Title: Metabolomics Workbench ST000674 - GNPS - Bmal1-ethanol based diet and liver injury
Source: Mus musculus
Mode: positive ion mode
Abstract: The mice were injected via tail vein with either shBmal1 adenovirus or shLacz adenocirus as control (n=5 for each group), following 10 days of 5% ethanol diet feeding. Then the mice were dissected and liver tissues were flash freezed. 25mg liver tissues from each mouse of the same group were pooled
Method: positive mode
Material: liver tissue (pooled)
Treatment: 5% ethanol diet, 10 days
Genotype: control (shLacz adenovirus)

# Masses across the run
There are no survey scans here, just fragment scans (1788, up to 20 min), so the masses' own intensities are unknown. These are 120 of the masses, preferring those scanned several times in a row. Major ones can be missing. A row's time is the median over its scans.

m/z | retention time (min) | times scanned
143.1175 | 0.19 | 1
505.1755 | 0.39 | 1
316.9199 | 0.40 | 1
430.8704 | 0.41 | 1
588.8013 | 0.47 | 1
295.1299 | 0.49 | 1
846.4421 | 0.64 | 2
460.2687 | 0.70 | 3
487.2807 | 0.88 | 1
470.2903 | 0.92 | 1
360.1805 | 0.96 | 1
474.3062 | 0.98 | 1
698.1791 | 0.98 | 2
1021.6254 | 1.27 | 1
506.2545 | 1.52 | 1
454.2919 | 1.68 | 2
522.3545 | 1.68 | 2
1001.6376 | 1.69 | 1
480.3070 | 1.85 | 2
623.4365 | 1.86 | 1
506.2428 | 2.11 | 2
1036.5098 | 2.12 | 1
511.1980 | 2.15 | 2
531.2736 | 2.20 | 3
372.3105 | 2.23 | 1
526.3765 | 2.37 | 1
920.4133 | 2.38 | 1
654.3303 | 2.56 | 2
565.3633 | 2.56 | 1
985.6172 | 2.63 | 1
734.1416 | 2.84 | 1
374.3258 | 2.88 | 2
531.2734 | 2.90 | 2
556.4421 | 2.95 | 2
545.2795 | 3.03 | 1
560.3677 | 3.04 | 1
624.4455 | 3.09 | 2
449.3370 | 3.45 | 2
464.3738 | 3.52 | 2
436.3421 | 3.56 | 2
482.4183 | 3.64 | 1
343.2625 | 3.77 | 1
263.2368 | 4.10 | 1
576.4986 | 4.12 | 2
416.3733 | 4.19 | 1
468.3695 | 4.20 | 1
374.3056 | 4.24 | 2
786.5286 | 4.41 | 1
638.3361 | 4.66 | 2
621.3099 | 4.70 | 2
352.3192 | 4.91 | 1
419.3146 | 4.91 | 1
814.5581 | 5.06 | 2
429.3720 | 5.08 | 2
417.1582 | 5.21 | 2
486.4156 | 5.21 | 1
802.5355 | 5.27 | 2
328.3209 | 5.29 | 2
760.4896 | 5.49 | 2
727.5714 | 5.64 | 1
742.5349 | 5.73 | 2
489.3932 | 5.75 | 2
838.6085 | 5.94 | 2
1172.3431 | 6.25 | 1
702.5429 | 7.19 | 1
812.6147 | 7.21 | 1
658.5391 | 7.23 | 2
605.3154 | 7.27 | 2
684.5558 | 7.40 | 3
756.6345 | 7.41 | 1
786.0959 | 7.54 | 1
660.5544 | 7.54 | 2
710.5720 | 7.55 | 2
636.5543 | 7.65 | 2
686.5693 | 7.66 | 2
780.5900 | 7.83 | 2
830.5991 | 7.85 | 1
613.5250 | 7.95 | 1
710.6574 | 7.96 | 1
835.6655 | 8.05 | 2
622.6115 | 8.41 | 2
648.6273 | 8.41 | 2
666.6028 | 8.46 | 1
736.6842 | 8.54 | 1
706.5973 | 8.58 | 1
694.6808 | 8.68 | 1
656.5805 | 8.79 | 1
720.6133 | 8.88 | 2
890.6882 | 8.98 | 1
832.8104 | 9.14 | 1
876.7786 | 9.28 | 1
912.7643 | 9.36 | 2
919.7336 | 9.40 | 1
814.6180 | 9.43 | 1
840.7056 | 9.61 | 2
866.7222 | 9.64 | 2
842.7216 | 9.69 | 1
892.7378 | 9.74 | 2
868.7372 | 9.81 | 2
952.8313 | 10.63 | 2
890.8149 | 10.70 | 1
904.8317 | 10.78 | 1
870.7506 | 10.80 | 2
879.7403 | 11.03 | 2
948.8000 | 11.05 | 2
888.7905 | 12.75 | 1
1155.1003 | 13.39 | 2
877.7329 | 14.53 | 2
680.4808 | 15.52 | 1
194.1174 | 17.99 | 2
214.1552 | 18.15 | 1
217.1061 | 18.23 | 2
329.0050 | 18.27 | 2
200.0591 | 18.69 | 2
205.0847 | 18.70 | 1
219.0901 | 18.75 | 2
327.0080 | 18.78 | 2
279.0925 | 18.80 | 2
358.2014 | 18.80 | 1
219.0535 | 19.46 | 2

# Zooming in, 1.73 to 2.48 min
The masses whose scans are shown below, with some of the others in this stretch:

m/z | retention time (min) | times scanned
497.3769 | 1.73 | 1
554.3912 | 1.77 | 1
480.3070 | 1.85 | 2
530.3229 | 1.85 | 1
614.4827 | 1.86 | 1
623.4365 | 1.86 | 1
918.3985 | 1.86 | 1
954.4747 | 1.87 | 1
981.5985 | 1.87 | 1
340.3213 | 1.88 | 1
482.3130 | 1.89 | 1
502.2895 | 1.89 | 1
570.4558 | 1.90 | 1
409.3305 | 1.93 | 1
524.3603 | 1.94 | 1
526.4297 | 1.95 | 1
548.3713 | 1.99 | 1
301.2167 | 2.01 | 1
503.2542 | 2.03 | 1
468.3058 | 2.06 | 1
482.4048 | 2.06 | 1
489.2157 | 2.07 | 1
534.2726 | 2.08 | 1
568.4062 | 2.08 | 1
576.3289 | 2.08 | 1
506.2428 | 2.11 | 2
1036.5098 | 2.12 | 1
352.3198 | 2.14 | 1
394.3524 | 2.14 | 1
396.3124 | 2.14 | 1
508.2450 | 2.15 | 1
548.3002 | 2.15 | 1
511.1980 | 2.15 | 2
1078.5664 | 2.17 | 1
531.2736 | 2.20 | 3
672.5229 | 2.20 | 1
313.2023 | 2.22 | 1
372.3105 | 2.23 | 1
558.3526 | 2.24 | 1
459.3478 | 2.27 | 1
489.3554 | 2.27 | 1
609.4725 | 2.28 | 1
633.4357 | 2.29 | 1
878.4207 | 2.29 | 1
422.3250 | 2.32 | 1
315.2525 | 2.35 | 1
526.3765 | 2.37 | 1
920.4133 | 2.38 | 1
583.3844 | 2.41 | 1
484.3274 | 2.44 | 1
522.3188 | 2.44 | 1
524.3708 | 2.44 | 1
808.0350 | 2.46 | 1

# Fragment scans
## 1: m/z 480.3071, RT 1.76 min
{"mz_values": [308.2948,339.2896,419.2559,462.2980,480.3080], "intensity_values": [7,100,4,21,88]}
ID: Level 3: LPE 18:1 | C23H46NO7P | [M+H]+.
Assigned peaks:
- 480.3080 precursor
- 462.2980 C23H45NO6P+ (H2O lost)
- 419.2559 C21H40O6P+ (C2H7NO lost)
- 339.2896 C21H39O3+ (C2H8NO4P lost)
- 308.2948 C20H38NO+ (C3H9O6P lost)

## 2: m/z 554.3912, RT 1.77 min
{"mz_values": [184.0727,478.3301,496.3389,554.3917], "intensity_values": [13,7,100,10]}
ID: Formula: undetermined. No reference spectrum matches.

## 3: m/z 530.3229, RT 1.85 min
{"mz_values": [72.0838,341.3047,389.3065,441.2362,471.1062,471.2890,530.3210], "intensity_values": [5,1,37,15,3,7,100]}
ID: Lipid: LPE 22:4 (C27H48NO7P, [M+H]+). The chain is known only by its carbons and double bonds.
Assigned peaks:
- 530.3210 precursor
- 471.2890 C25H44O6P+ (C2H5NO lost)
- 389.3065 C25H41O3+ (C2H8NO4P lost)

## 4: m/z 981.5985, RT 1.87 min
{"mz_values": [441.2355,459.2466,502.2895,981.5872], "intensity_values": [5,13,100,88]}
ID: Best ion formula, uncertain: C46H92N2NaO14P2+. (p = 0.73) Likely class: Glycerophospholipids.

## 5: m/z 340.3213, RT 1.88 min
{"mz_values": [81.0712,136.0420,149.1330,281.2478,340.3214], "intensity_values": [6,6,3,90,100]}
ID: Precursor loses C3H9N to 281.2478. Candidate ion formulas, none certain: C21H42NO2+ 0.28. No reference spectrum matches.

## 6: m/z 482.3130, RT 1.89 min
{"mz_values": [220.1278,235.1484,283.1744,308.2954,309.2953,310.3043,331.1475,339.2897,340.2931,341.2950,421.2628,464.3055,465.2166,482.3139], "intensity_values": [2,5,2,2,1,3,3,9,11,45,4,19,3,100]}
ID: Precursor loses H2O to 464.3055, C2H8NO4P to 341.2950. Formula: undetermined. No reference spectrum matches.

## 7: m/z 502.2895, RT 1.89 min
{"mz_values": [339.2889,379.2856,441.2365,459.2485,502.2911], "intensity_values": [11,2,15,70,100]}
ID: Appears at about the same time as scan 1, and the two masses fit one molecule, C23H46NO7P, as [M+H]+ there and [M+Na]+ here. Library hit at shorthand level: LPE 18:1 | C23H46NO7P | [M+Na]+. (lysophosphatidylethanolamine).
Assigned peaks:
- 502.2911 precursor
- 459.2485 C21H41NaO7P+ (C2H5N lost)
- 441.2365 C21H39NaO6P+ (C2H7NO lost)

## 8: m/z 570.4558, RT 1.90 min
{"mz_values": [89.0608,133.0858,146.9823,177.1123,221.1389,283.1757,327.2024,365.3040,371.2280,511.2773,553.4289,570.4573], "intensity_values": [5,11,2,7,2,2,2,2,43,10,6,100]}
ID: Ion C29H64NO9+, likely [M+NH4]+ of C29H60O9; structure open. (p = 0.95). Likely class: Organooxygen compounds.
Chance of each structure for C29H60O9 [M+NH4]+:
- 0.23 CCCCCCCCCCCC(C)OCCOCCOCCOCCOCCOCCOCCOCCO
- 0.06 CCCCCCCCCCCCCOCCOCCOCCOCCOCCOCCOCCOCCO
- 0.03 CCCCCCC(CCCCCC)OCCOCCOCCOCCOCCOCCOCCOCCO (in silico)
- 0.68 not listed
Assigned peaks:
- 570.4573 precursor
- 553.4289 C29H61O9+ (NH3 lost)
- 371.2280 C16H35O9+ (C13H29N lost)
- 327.2024 C14H31O8+
- 283.1757 C12H27O7+
- 221.1389 C10H21O5+
- 177.1123 C8H17O4+
- 133.0858 C6H13O3+
- 89.0608 C4H9O2+

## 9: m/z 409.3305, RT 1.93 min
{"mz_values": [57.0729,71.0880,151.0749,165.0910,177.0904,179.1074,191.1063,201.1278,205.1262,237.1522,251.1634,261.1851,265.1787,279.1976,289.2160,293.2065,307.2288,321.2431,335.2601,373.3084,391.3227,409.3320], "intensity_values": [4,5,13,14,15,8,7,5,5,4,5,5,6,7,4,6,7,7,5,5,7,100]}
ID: The ion is best explained as C25H45O4+.
Assigned peaks:
- 409.3320 precursor
- 391.3227 C25H43O3+ (H2O lost)
- 373.3084 C25H41O2+ (2 H2O lost)
- 335.2601 C21H35O3+ (C4H10O lost)
- 321.2431 C20H33O3+ (C5H12O lost)
- 307.2288 C19H31O3+ (C6H14O lost)
- 279.1976 C17H27O3+ (C8H18O lost)
- 265.1787 C16H25O3+ (C9H20O lost)
- 251.1634 C15H23O3+ (C10H22O lost)
- 201.1278 C14H17O+
- 191.1063 C12H15O2+
- 179.1074 C11H15O2+
- 177.0904 C11H13O2+
- 165.0910 C10H13O2+
- 151.0749 C9H11O2+

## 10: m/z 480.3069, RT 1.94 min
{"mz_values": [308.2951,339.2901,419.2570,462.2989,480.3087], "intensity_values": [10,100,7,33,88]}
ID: [M+H]+ of LPE 18:1, C23H46NO7P (rule-based lipid annotation).
Assigned peaks:
- 480.3087 precursor
- 462.2989 C23H45NO6P+ (H2O lost)
- 419.2570 C21H40O6P+ (C2H7NO lost)
- 339.2901 C21H39O3+ (C2H8NO4P lost)
- 308.2951 C20H38NO+ (C3H9O6P lost)

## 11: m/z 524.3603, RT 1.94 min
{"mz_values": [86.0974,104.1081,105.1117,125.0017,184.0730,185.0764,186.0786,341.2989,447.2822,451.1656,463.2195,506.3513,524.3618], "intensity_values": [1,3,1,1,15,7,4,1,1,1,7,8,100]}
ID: Precursor loses H2O to 506.3513. Small ions: 104.1081 C5H14NO+. Formula: undetermined. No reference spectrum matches.

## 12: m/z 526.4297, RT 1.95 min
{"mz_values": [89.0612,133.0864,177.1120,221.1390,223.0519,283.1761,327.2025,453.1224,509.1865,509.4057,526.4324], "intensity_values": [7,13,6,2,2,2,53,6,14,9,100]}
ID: Ion C27H60NO8+, likely [M+NH4]+ of C27H56O8; structure open. (p = 0.92). Likely class: Organooxygen compounds.
Assigned peaks:
- 526.4324 precursor
- 509.4057 C27H57O8+ (NH3 lost)
- 327.2025 C14H31O8+ (C13H29N lost)
- 283.1761 C12H27O7+

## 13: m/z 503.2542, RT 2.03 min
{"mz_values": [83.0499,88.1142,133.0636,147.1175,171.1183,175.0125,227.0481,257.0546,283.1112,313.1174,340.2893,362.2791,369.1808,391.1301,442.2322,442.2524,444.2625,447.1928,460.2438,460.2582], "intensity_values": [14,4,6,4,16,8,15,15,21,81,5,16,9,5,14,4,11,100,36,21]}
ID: Precursor loses C4H8 to 447.1928. Small ions: 83.0499 C5H7O+. Formula: undetermined. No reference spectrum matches.

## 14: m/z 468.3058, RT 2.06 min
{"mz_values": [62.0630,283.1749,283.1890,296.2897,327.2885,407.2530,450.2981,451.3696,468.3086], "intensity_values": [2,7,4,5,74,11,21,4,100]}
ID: lysophosphatidylethanolamine; LPE 17:0; C22H46NO7P; [M+H]+. Branching and the place of the chain on the backbone are not determined.
Assigned peaks:
- 468.3086 precursor
- 450.2981 C22H45NO6P+ (H2O lost)
- 327.2885 C20H39O3+ (C2H8NO4P lost)

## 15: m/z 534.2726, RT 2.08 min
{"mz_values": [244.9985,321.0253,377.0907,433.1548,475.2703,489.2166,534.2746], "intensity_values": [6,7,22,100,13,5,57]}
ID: Candidate ion formulas, none certain: C29H41KN3O4+ 0.71. Top candidate: [M+K]+ of C29H41N3O4. Assuming C29H41KN3O4+: fragment formulas: 489.2166 C27H34KN2O4+, 475.2703 C28H40KN2O2+, 433.1548 C23H26KN2O4+, 377.0907 C19H18KN2O4+, 321.0253 C15H10KN2O4+. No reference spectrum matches.

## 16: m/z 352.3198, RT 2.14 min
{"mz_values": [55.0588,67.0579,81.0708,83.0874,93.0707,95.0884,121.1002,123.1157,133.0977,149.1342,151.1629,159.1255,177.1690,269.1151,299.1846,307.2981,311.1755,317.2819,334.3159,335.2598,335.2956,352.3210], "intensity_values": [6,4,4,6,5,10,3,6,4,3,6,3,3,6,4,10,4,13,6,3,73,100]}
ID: Best ion formula, uncertain: C22H42NO2+. This spectrum alone may not be enough to confirm it. (p = 0.54).
Assigned peaks:
- 352.3210 precursor
- 335.2956 C22H39O2+ (NH3 lost)
- 307.2981 C21H39O+ (CH3NO lost)
- 93.0707 C7H9+
- 81.0708 C6H9+

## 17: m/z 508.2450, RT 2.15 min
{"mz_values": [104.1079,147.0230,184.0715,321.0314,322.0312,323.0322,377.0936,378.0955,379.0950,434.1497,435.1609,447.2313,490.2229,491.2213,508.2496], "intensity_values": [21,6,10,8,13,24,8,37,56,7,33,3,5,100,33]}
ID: Precursor loses NH3 to 491.2213. Small ions: 104.1079 C5H14NO+. Candidate ion formulas, none certain: C28H34N3O6+ 0.15. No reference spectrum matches.

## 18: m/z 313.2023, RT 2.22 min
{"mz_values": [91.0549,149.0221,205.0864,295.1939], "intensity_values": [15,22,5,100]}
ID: Candidate ion formulas, none certain: C18H25N4O+ 0.70. Top candidate: [M+H]+ of C18H24N4O. Assuming C18H25N4O+: fragment formulas: 295.1939 C18H23N4+, 91.0549 C7H7+. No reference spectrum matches.

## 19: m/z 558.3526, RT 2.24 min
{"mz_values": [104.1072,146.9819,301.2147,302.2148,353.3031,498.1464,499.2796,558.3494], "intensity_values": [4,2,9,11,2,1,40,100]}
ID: Probably LPC 19:1, C27H54NO7P, as [M+Na]+. (p = 0.70).
Assigned peaks:
- 558.3494 precursor
- 499.2796 C24H45NaO7P+ (C3H9N lost)
- 146.9819 C2H5NaO4P+
- 104.1072 C5H14NO+

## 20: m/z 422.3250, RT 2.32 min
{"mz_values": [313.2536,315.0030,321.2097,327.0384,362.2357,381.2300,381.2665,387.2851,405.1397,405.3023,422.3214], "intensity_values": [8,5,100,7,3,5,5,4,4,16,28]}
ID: Formula: undetermined. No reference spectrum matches.

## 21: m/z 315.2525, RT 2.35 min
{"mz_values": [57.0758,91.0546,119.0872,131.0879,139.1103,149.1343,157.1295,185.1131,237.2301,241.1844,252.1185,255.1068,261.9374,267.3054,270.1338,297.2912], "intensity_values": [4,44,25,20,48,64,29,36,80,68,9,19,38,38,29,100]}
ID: Best ion formula, uncertain: C18H35O4+.

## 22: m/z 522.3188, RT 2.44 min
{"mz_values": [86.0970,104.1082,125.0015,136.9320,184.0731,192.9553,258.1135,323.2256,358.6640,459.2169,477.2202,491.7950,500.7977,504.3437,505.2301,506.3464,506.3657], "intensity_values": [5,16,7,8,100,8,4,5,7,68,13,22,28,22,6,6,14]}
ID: A weak lead: PC 17:1, C25H49NO8P, [M]+.

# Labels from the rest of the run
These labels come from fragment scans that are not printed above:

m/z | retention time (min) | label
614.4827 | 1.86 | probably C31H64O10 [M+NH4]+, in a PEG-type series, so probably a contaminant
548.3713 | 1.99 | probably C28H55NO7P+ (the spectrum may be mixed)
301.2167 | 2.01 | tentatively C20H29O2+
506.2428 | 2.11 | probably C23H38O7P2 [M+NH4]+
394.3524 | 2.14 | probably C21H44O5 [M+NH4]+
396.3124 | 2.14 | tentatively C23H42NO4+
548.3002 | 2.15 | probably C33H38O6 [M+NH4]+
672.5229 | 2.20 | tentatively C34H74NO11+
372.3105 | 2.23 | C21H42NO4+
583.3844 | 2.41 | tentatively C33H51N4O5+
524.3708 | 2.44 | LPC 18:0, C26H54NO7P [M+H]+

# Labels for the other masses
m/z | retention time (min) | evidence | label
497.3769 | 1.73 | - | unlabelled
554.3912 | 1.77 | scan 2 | unlabelled
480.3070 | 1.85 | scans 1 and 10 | LPE 18:1, C23H46NO7P [M+H]+
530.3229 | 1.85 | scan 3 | LPE 22:4, C27H48NO7P [M+H]+
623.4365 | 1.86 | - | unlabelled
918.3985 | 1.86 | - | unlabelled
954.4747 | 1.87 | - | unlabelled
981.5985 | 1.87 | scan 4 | tentatively C46H92N2NaO14P2+
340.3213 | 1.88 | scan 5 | unlabelled
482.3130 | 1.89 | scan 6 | unlabelled
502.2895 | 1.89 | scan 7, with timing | probably [M+Na]+ of the molecule that gives 480.3070 (LPE 18:1)
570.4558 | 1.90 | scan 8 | probably C29H60O9 [M+NH4]+, in a PEG-type series, so probably a contaminant
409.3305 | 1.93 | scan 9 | C25H45O4+
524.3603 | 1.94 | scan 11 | unlabelled
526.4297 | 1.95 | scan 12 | probably C27H56O8 [M+NH4]+, in a PEG-type series, so probably a contaminant
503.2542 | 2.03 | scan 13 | unlabelled
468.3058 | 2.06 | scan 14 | LPE 17:0, C22H46NO7P [M+H]+
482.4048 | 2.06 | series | probably an ethoxylated polymer, one of a series 44.026 Da apart in neutral mass
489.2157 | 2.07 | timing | probably [M+H]+ of the molecule that gives 506.2428 (C23H38O7P2)
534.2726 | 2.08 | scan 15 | unlabelled
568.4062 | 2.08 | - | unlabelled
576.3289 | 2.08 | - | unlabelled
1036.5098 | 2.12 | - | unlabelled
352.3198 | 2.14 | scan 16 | tentatively C22H42NO2+
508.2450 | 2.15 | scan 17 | unlabelled
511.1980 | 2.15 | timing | probably [M+Na]+ of the molecule that gives 506.2428 (C23H38O7P2)
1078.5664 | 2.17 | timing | probably [2M+NH4]+ of the molecule that gives 548.3002 (C33H38O6)
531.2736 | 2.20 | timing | probably [M+H]+ of the molecule that gives 548.3002 (C33H38O6)
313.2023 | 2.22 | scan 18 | unlabelled
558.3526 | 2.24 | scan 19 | likely LPC 19:1, C27H54NO7P [M+Na]+
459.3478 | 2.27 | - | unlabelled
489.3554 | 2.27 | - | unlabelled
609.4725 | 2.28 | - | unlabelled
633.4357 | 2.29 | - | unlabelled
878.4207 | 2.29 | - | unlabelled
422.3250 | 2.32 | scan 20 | unlabelled
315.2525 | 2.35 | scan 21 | tentatively C18H35O4+
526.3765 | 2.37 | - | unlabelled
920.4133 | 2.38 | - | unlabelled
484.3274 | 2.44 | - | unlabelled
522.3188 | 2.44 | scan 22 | tentatively PC 17:1, C25H49NO8P [M]+
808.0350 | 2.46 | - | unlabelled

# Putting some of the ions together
- At 1.85 min, 2 masses probably come from one molecule, LPE 18:1 (C23H46NO7P): 480.3070 [M+H]+ and 502.2895 [M+Na]+.
- At 2.11 min, 3 masses probably come from one molecule, C23H38O7P2: 506.2428 [M+NH4]+, 489.2157 [M+H]+ and 511.1980 [M+Na]+.
- At 2.15 min, 3 masses probably come from one molecule, C33H38O6: 548.3002 [M+NH4]+, 531.2736 [M+H]+ and 1078.5664 [2M+NH4]+.